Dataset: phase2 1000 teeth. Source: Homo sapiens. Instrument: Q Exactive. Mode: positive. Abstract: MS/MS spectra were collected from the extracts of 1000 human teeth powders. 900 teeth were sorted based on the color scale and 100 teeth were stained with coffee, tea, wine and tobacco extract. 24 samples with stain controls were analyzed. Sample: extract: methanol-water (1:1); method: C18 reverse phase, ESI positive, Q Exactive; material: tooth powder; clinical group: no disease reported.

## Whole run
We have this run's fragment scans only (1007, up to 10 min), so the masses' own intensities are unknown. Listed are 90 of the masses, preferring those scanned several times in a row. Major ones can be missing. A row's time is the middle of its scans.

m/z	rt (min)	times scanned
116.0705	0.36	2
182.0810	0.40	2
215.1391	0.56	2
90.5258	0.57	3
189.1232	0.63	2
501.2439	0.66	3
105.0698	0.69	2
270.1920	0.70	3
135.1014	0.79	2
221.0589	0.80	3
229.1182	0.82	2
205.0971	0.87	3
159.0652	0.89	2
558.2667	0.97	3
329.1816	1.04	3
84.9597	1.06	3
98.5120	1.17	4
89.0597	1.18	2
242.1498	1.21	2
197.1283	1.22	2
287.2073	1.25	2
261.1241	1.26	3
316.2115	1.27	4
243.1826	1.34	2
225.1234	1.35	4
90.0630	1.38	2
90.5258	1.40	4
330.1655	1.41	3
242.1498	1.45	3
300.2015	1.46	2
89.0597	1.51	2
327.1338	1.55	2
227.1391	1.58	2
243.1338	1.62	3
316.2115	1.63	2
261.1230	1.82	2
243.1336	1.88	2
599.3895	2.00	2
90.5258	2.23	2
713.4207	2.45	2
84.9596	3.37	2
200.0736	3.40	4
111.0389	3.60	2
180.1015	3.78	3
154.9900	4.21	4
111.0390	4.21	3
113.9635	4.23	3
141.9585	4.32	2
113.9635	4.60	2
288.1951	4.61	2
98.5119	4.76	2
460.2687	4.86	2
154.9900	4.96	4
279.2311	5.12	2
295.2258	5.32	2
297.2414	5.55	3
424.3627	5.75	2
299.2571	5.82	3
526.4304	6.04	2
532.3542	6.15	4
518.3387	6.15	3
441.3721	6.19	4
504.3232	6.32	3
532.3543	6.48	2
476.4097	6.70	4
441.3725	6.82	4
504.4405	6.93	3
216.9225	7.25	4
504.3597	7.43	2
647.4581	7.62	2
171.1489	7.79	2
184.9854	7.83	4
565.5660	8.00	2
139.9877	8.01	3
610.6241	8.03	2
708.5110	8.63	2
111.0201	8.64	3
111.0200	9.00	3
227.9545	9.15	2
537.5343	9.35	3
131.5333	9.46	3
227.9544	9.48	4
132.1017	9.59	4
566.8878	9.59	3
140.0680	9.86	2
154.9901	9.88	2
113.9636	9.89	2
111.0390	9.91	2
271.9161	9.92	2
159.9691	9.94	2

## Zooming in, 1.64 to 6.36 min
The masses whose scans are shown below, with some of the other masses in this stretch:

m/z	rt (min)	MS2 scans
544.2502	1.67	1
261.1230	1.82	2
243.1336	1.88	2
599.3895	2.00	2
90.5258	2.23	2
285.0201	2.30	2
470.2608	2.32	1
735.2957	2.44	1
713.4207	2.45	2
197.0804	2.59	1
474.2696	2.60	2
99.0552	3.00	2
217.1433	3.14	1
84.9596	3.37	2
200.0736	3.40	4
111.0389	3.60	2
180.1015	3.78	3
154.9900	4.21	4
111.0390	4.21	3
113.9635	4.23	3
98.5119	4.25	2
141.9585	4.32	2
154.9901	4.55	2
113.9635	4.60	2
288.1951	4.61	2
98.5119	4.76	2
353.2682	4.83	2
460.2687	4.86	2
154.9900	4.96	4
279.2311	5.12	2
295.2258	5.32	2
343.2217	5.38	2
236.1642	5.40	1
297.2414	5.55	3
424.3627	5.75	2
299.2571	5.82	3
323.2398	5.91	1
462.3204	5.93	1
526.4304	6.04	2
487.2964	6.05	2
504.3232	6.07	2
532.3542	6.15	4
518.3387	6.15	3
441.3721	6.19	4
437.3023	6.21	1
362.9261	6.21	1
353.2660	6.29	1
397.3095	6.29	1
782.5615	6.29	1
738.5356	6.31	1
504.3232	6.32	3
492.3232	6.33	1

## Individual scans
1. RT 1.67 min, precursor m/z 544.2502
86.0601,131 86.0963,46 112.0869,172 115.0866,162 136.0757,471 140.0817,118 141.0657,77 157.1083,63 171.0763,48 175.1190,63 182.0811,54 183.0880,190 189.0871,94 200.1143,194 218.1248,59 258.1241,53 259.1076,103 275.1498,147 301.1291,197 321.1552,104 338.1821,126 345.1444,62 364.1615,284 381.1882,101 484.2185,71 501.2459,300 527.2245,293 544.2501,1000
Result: Likely formula C25H33N7O7 ([M+H]+, ion C25H34N7O7+). Estimated probability 0.99.
Candidates for C25H33N7O7 [M+H]+, with the chance of each:
  N=C(N)NCCCC(NC(N)=O)C(=O)NC(Cc1ccc(O)cc1)C(=O)NC(Cc1ccc(O)cc1)C(=O)O (in silico): 0.15
  something else: 0.85
Peak formulas, by exact mass:
  m/z 86.0601 C4H8NO+
  m/z 86.0963 C5H12N+
  m/z 112.0869 C5H10N3+
  m/z 115.0866 C5H11N2O+
  m/z 136.0757 C8H10NO+
  m/z 140.0817 C6H10N3O+
  m/z 141.0657 C6H9N2O2+
  m/z 157.1083 C6H13N4O+
  m/z 171.0763 C7H11N2O3+
  m/z 175.1190 C6H15N4O2+
  m/z 182.0811 C9H12NO3+
  m/z 183.0880 C7H11N4O2+
  m/z 189.0871 C7H13N2O4+
  m/z 200.1143 C7H14N5O2+
  m/z 218.1248 C7H16N5O3+
  m/z 258.1241 C14H16N3O2+
  m/z 259.1076 C14H15N2O3+
  m/z 321.1552 C15H21N4O4+
  m/z 338.1821 C15H24N5O4+
  m/z 345.1444 C18H21N2O5+
  m/z 364.1615 C16H22N5O5+
  m/z 381.1882 C16H25N6O5+
  m/z 484.2185 C24H30N5O6+ (CH4N2O lost)
  m/z 501.2459 C24H33N6O6+ (HNCO lost)
  m/z 527.2245 C25H31N6O7+ (NH3 lost)
  m/z 544.2501 C25H34N7O7+ (precursor)

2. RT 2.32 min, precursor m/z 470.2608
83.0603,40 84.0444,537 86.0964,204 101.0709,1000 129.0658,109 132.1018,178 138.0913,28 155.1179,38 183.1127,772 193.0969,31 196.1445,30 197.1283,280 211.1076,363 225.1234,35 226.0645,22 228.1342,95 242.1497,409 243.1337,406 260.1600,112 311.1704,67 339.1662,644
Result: Likely formula C21H35N5O7 ([M+H]+, ion C21H36N5O7+). Estimated probability 0.96. Likely class: Polypeptides.
Peak formulas, by exact mass:
  m/z 84.0444 C4H6NO+
  m/z 86.0964 C5H12N+
  m/z 101.0709 C4H9N2O+
  m/z 129.0658 C5H9N2O2+
  m/z 132.1018 C6H14NO2+
  m/z 183.1127 C9H15N2O2+
  m/z 197.1283 C10H17N2O2+
  m/z 211.1076 C10H15N2O3+
  m/z 228.1342 C10H18N3O3+
  m/z 242.1497 C11H20N3O3+
  m/z 243.1337 C11H19N2O4+
  m/z 260.1600 C11H22N3O4+
  m/z 311.1704 C14H23N4O4+
  m/z 339.1662 C15H23N4O5+

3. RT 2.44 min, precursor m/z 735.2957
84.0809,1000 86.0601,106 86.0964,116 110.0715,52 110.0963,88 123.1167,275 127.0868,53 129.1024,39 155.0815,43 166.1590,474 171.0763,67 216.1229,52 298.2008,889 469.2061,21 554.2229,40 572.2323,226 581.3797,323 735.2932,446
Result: Likely formula C34H44N6O11 ([M+Na]+, ion C34H44N6NaO11+). This ion alone may not settle the call. Estimated probability 0.91.
Peak formulas, by exact mass:
  m/z 84.0809 C5H10N+
  m/z 86.0601 C4H8NO+
  m/z 86.0964 C5H12N+
  m/z 110.0715 C5H8N3+
  m/z 110.0963 C7H12N+
  m/z 123.1167 C9H15+
  m/z 127.0868 C6H11N2O+
  m/z 155.0815 C7H11N2O2+
  m/z 166.1590 C11H20N+
  m/z 171.0763 C7H11N2O3+
  m/z 735.2932 C34H44N6NaO11+ (precursor)

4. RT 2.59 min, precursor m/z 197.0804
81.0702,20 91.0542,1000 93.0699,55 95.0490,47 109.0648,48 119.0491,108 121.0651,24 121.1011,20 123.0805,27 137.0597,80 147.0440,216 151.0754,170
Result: Composition C10H13O4+; not identified further. Estimated probability 1.00.
Peak formulas, by exact mass:
  m/z 91.0542 C7H7+
  m/z 93.0699 C7H9+
  m/z 95.0490 C6H7O+
  m/z 109.0648 C7H9O+ (C3H4O3 lost)
  m/z 119.0491 C8H7O+ (C2H6O3 lost)
  m/z 137.0597 C8H9O2+ (C2H4O2 lost)
  m/z 147.0440 C9H7O2+
  m/z 151.0754 C9H11O2+ (CH2O2 lost)

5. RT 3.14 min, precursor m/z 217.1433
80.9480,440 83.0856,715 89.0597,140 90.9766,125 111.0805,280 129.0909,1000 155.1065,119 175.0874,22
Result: Composition C11H21O4+; not identified further. Estimated probability 0.97.
Peak formulas, by exact mass:
  m/z 83.0856 C6H11+
  m/z 89.0597 C4H9O2+
  m/z 111.0805 C7H11O+
  m/z 129.0909 C7H13O2+ (C4H8O2 lost)
  m/z 155.1065 C9H15O2+ (C2H6O2 lost)

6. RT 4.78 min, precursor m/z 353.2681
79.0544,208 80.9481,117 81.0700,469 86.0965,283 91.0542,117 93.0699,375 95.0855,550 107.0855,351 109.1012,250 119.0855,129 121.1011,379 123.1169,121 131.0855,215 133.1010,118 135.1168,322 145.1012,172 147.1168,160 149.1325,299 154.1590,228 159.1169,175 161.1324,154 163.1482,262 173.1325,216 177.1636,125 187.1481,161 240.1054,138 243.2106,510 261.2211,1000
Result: [M+H]+ of MG 18:3, C21H36O4; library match, given at the level the spectrum supports. Compound class: monoacylglycerol.
Peak formulas, by exact mass:
  m/z 79.0544 C6H7+
  m/z 81.0700 C6H9+
  m/z 91.0542 C7H7+
  m/z 93.0699 C7H9+
  m/z 95.0855 C7H11+
  m/z 107.0855 C8H11+
  m/z 109.1012 C8H13+
  m/z 119.0855 C9H11+
  m/z 121.1011 C9H13+
  m/z 123.1169 C9H15+
  m/z 131.0855 C10H11+
  m/z 133.1010 C10H13+
  m/z 135.1168 C10H15+
  m/z 145.1012 C11H13+
  m/z 147.1168 C11H15+
  m/z 149.1325 C11H17+
  m/z 159.1169 C12H15+
  m/z 161.1324 C12H17+
  m/z 163.1482 C12H19+
  m/z 173.1325 C13H17+
  m/z 177.1636 C13H21+
  m/z 187.1481 C14H19+
  m/z 243.2106 C18H27+
  m/z 261.2211 C18H29O+ (C3H8O3 lost)

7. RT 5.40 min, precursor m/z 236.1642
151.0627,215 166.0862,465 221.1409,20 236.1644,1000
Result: Composition C14H22NO2+; not identified further. Estimated probability 1.00.
Peak formulas, by exact mass:
  m/z 151.0627 C8H9NO2+•
  m/z 166.0862 C9H12NO2+ (C5H10 lost)
  m/z 236.1644 C14H22NO2+ (precursor)

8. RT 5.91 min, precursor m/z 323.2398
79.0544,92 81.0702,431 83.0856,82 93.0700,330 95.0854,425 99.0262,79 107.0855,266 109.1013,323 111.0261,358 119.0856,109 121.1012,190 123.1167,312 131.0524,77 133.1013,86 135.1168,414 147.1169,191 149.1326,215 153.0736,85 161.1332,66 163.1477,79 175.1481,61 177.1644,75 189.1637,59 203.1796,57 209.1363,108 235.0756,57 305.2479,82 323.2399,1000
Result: Level 4: C20H35OS+.
Peak formulas, by exact mass:
  m/z 79.0544 C6H7+
  m/z 81.0702 C6H9+
  m/z 83.0856 C6H11+
  m/z 93.0700 C7H9+
  m/z 95.0854 C7H11+
  m/z 99.0262 C5H7S+
  m/z 107.0855 C8H11+
  m/z 109.1013 C8H13+
  m/z 111.0261 C6H7S+
  m/z 119.0856 C9H11+
  m/z 121.1012 C9H13+
  m/z 123.1167 C9H15+
  m/z 131.0524 C6H11OS+
  m/z 133.1013 C10H13+
  m/z 135.1168 C10H15+
  m/z 147.1169 C11H15+
  m/z 149.1326 C11H17+
  m/z 153.0736 C9H13S+
  m/z 161.1332 C12H17+
  m/z 163.1477 C12H19+
  m/z 175.1481 C13H19+
  m/z 177.1644 C13H21+
  m/z 189.1637 C14H21+
  m/z 203.1796 C15H23+
  m/z 209.1363 C13H21S+
  m/z 323.2399 C20H35OS+ (precursor)

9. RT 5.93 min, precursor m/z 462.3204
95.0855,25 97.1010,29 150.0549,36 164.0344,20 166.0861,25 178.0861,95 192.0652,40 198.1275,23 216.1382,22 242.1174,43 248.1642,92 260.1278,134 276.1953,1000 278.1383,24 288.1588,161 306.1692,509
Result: Composition C27H44NO5+; not identified further. Estimated probability 0.96.
Peak formulas, by exact mass:
  m/z 178.0861 C10H12NO2+
  m/z 192.0652 C10H10NO3+
  m/z 242.1174 C15H16NO2+
  m/z 248.1642 C15H22NO2+
  m/z 260.1278 C15H18NO3+
  m/z 276.1953 C17H26NO2+
  m/z 288.1588 C17H22NO3+
  m/z 306.1692 C17H24NO4+

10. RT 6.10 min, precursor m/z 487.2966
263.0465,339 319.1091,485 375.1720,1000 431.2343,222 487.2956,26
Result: [M+H]+ of C29H43O4P; best candidate, uncertain: CC(C)(C)c1cc2c(c(C(C)(C)C)c1)OP(=O)(O)Oc1c(cc(C(C)(C)C)cc1C(C)(C)C)C2. Estimated probability 0.54. Likely class: Organic phosphoric acids and derivatives.
Candidates for C29H43O4P [M+H]+, with the chance of each:
  CC(C)(C)c1cc2c(c(C(C)(C)C)c1)OP(=O)(O)Oc1c(cc(C(C)(C)C)cc1C(C)(C)C)C2: 0.54
  CC(C)(C)c1ccc2c(C(C)(C)C)c1Cc1c(C(C)(C)C)ccc(c1C(C)(C)C)OP(=O)(O)O2: 0.04
  COP1(=O)Oc2c(cc(C(C)(C)C)cc2C(C)(C)C)-c2cc(C(C)(C)C)cc(C(C)(C)C)c2O1: 0.04
  CC(C)(C)c1cc2c(c(C(C)(C)C)c1)Cc1c(cc(C(C)(C)C)cc1C(C)(C)C)OP(=O)(O)O2: 0.04
  something else: 0.34
Peak formulas, by exact mass:
  m/z 263.0465 C13H12O4P+
  m/z 319.1091 C17H20O4P+
  m/z 375.1720 C21H28O4P+
  m/z 431.2343 C25H36O4P+ (C4H8 lost)
  m/z 487.2956 C29H44O4P+ (precursor)

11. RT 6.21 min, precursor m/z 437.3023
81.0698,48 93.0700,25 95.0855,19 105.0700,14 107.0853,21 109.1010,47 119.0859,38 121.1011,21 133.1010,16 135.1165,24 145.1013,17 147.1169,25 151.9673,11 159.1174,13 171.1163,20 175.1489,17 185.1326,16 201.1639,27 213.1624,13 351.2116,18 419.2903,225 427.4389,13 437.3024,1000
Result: Best ion formula, uncertain: C27H42NaO3+. This ion alone may not settle the call. Estimated probability 0.88.
Peak formulas, by exact mass:
  m/z 81.0698 C6H9+
  m/z 93.0700 C7H9+
  m/z 95.0855 C7H11+
  m/z 105.0700 C8H9+
  m/z 107.0853 C8H11+
  m/z 109.1010 C8H13+
  m/z 119.0859 C9H11+
  m/z 121.1011 C9H13+
  m/z 133.1010 C10H13+
  m/z 135.1165 C10H15+
  m/z 145.1013 C11H13+
  m/z 147.1169 C11H15+
  m/z 159.1174 C12H15+
  m/z 171.1163 C13H15+
  m/z 175.1489 C13H19+
  m/z 185.1326 C14H17+
  m/z 201.1639 C15H21+
  m/z 419.2903 C27H40NaO2+ (H2O lost)
  m/z 437.3024 C27H42NaO3+ (precursor)

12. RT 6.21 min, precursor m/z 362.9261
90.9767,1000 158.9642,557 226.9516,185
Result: Reads as salt cluster ion. Estimated probability 0.80.

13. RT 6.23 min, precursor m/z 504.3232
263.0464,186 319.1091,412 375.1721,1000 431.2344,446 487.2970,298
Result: [M+NH4]+ of C29H43O4P; best candidate, uncertain: CC(C)(C)c1cc2c(c(C(C)(C)C)c1)OP(=O)(O)Oc1c(cc(C(C)(C)C)cc1C(C)(C)C)C2. Estimated probability 0.63.
Candidates for C29H43O4P [M+NH4]+, with the chance of each:
  CC(C)(C)c1cc2c(c(C(C)(C)C)c1)OP(=O)(O)Oc1c(cc(C(C)(C)C)cc1C(C)(C)C)C2: 0.63
  something else: 0.37
Peak formulas, by exact mass:
  m/z 263.0464 C13H12O4P+
  m/z 319.1091 C17H20O4P+
  m/z 375.1721 C21H28O4P+
  m/z 431.2344 C25H36O4P+ (C4H11N lost)
  m/z 487.2970 C29H44O4P+ (NH3 lost)

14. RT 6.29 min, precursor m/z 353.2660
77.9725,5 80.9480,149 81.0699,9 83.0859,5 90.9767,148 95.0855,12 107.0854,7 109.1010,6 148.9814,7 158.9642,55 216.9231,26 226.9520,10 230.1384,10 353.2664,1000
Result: Composition C19H38NaO4+; not identified further. This scan alone may not settle the call.

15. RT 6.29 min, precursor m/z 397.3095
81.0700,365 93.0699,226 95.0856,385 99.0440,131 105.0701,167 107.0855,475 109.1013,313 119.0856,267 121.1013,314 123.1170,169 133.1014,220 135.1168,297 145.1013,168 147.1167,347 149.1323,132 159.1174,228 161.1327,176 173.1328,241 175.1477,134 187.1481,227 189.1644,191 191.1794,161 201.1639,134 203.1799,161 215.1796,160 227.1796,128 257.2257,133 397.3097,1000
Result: Composition C27H41O2+; not identified further. Estimated probability 0.98.
Candidates, with the chance of each:
  Cabralealactone, CC1(C2CCC3(C)C2CCC2C4(C)CCC(=O)C(C)(C)C4CCC23C)CCC(=O)O1 as [M+H-H2O]+: 0.06
  CC(O)(CC1OC1=O)C1CCC2(C)C1CCC1C3(C)CCC(O)C(C)(C)C3CCC12C as [M+H-2H2O]+: 0.04
  something else: 0.90
Peak formulas, by exact mass:
  m/z 81.0700 C6H9+
  m/z 93.0699 C7H9+
  m/z 95.0856 C7H11+
  m/z 99.0440 C5H7O2+
  m/z 105.0701 C8H9+
  m/z 107.0855 C8H11+
  m/z 109.1013 C8H13+
  m/z 119.0856 C9H11+
  m/z 121.1013 C9H13+
  m/z 123.1170 C9H15+
  m/z 133.1014 C10H13+
  m/z 135.1168 C10H15+
  m/z 145.1013 C11H13+
  m/z 147.1167 C11H15+
  m/z 149.1323 C11H17+
  m/z 159.1174 C12H15+
  m/z 161.1327 C12H17+
  m/z 173.1328 C13H17+
  m/z 175.1477 C13H19+
  m/z 187.1481 C14H19+
  m/z 189.1644 C14H21+
  m/z 191.1794 C14H23+
  m/z 201.1639 C15H21+
  m/z 203.1799 C15H23+
  m/z 215.1796 C16H23+
  m/z 227.1796 C17H23+
  m/z 257.2257 C19H29+
  m/z 397.3097 C27H41O2+ (precursor)

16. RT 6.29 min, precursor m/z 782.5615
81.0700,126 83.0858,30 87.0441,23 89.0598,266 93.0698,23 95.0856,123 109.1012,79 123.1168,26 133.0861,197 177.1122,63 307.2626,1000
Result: Likely formula C40H76O13 ([M+NH4]+, ion C40H80NO13+). Estimated probability 0.80.
Candidates for C40H76O13 [M+NH4]+, with the chance of each:
  CCCCCC=CCC=CCCCCCCCC(=O)OCCOCCOCCOCCOCCOCCOCCOCCOCCOCCOCCO (in silico): 0.20
  something else: 0.80
Peak formulas, by exact mass:
  m/z 81.0700 C6H9+
  m/z 89.0598 C4H9O2+
  m/z 95.0856 C7H11+
  m/z 109.1012 C8H13+
  m/z 133.0861 C6H13O3+
  m/z 177.1122 C8H17O4+
  m/z 307.2626 C20H35O2+

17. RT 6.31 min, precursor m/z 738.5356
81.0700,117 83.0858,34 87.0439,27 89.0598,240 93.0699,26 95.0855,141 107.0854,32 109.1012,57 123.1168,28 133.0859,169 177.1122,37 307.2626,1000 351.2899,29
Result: [M+NH4]+ of C38H72O12; probably CCCCCC=CCC=CCCCCCCCC(=O)OCCOCCOCCOCCOCCOCCOCCOCCOCCOCCO or a near isomer. Estimated probability 0.71. Likely class: Fatty Acyls.
Peak formulas, by exact mass:
  m/z 81.0700 C6H9+
  m/z 89.0598 C4H9O2+
  m/z 95.0855 C7H11+
  m/z 109.1012 C8H13+
  m/z 133.0859 C6H13O3+
  m/z 307.2626 C20H35O2+

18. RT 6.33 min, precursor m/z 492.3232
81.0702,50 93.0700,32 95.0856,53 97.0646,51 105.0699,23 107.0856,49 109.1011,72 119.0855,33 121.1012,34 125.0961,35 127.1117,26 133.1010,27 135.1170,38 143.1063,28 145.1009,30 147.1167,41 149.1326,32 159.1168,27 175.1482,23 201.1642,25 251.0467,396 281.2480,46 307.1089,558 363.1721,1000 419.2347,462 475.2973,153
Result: [M+NH4]+ of C28H43O4P; best candidate, uncertain: bis(2,4-ditert-butylphenyl) hydrogen phosphate, CC(C)(C)c1ccc(OP(=O)(O)Oc2ccc(C(C)(C)C)cc2C(C)(C)C)c(C(C)(C)C)c1. Estimated probability 0.61.
Candidates for C28H43O4P [M+NH4]+, with the chance of each:
  bis(2,4-ditert-butylphenyl) hydrogen phosphate, CC(C)(C)c1ccc(OP(=O)(O)Oc2ccc(C(C)(C)C)cc2C(C)(C)C)c(C(C)(C)C)c1: 0.61
  bis(2,6-ditert-butylphenyl) hydrogen phosphate, CC(C)(C)c1cccc(C(C)(C)C)c1OP(=O)(O)Oc1c(C(C)(C)C)cccc1C(C)(C)C: 0.04
  bis(3,5-ditert-butylphenyl) hydrogen phosphate, CC(C)(C)c1cc(OP(=O)(O)Oc2cc(C(C)(C)C)cc(C(C)(C)C)c2)cc(C(C)(C)C)c1: 0.03
  something else: 0.32
Peak formulas, by exact mass:
  m/z 81.0702 C6H9+
  m/z 95.0856 C7H11+
  m/z 97.0646 C6H9O+
  m/z 107.0856 C8H11+
  m/z 109.1011 C8H13+
  m/z 147.1167 C11H15+
  m/z 251.0467 C12H12O4P+
  m/z 307.1089 C16H20O4P+
  m/z 363.1721 C20H28O4P+
  m/z 419.2347 C24H36O4P+ (C4H11N lost)
  m/z 475.2973 C28H44O4P+ (NH3 lost)

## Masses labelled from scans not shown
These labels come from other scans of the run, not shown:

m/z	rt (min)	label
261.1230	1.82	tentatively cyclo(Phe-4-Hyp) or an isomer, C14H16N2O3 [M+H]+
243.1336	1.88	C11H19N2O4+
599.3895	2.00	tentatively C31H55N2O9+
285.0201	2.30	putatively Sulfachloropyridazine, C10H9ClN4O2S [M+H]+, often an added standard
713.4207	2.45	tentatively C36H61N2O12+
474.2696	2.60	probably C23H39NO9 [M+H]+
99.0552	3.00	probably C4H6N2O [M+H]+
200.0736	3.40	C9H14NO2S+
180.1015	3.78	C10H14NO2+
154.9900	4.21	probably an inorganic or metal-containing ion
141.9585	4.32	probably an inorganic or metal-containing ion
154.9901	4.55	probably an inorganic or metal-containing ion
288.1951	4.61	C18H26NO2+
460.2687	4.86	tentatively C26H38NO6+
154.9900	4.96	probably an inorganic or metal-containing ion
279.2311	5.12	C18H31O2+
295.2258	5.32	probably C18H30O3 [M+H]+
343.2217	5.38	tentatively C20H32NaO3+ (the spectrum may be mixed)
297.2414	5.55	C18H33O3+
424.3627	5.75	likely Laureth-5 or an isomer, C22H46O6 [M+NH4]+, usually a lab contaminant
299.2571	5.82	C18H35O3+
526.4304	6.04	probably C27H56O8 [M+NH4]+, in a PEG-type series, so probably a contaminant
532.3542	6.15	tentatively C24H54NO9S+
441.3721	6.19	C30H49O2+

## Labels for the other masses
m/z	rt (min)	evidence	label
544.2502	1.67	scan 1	probably C25H33N7O7 [M+H]+
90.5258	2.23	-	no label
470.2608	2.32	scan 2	probably C21H35N5O7 [M+H]+
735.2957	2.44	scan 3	probably C34H44N6O11 [M+Na]+
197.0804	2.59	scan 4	C10H13O4+
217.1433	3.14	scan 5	C11H21O4+
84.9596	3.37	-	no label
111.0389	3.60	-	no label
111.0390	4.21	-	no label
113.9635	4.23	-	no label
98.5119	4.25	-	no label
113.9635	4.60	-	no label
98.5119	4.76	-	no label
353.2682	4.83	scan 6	putatively MG 18:3, C21H36O4 [M+H]+
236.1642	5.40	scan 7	C14H22NO2+
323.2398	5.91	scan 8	C20H35OS+
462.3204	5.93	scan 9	C27H44NO5+
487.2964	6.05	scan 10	tentatively CC(C)(C)c1cc2c(c(C(C)(C)C)c1)OP(=O)(O)Oc1c(cc(C(C)(C)C)cc1C(C)(C)C)C2, C29H43O4P [M+H]+, usually a lab contaminant
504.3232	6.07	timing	probably [M+NH4]+ of the molecule that gives 487.2964 (C29H43O4P), usually a lab contaminant
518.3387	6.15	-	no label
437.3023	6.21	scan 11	tentatively C27H42NaO3+
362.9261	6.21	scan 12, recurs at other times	probably a salt cluster ion (perhaps background, or a peak's tail)
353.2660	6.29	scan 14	probably C19H38NaO4+
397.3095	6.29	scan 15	C27H41O2+
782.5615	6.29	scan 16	probably C40H76O13 [M+NH4]+
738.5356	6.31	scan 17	likely CCCCCC=CCC=CCCCCCCCC(=O)OCCOCCOCCOCCOCCOCCOCCOCCOCCOCCO or an isomer, C38H72O12 [M+NH4]+, usually a lab contaminant
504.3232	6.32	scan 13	tentatively CC(C)(C)c1cc2c(c(C(C)(C)C)c1)OP(=O)(O)Oc1c(cc(C(C)(C)C)cc1C(C)(C)C)C2, C29H43O4P [M+NH4]+, usually a lab contaminant
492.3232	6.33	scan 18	tentatively bis(2,4-ditert-butylphenyl) hydrogen phosphate, C28H43O4P [M+NH4]+, usually a lab contaminant

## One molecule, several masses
- At 6.05 min, 2 masses probably come from one molecule, tentatively CC(C)(C)c1cc2c(c(C(C)(C)C)c1)OP(=O)(O)Oc1c(cc(C(C)(C)C)cc1C(C)(C)C)C2 (C29H43O4P), usually a lab contaminant: 487.2964 [M+H]+ and 504.3232 [M+NH4]+.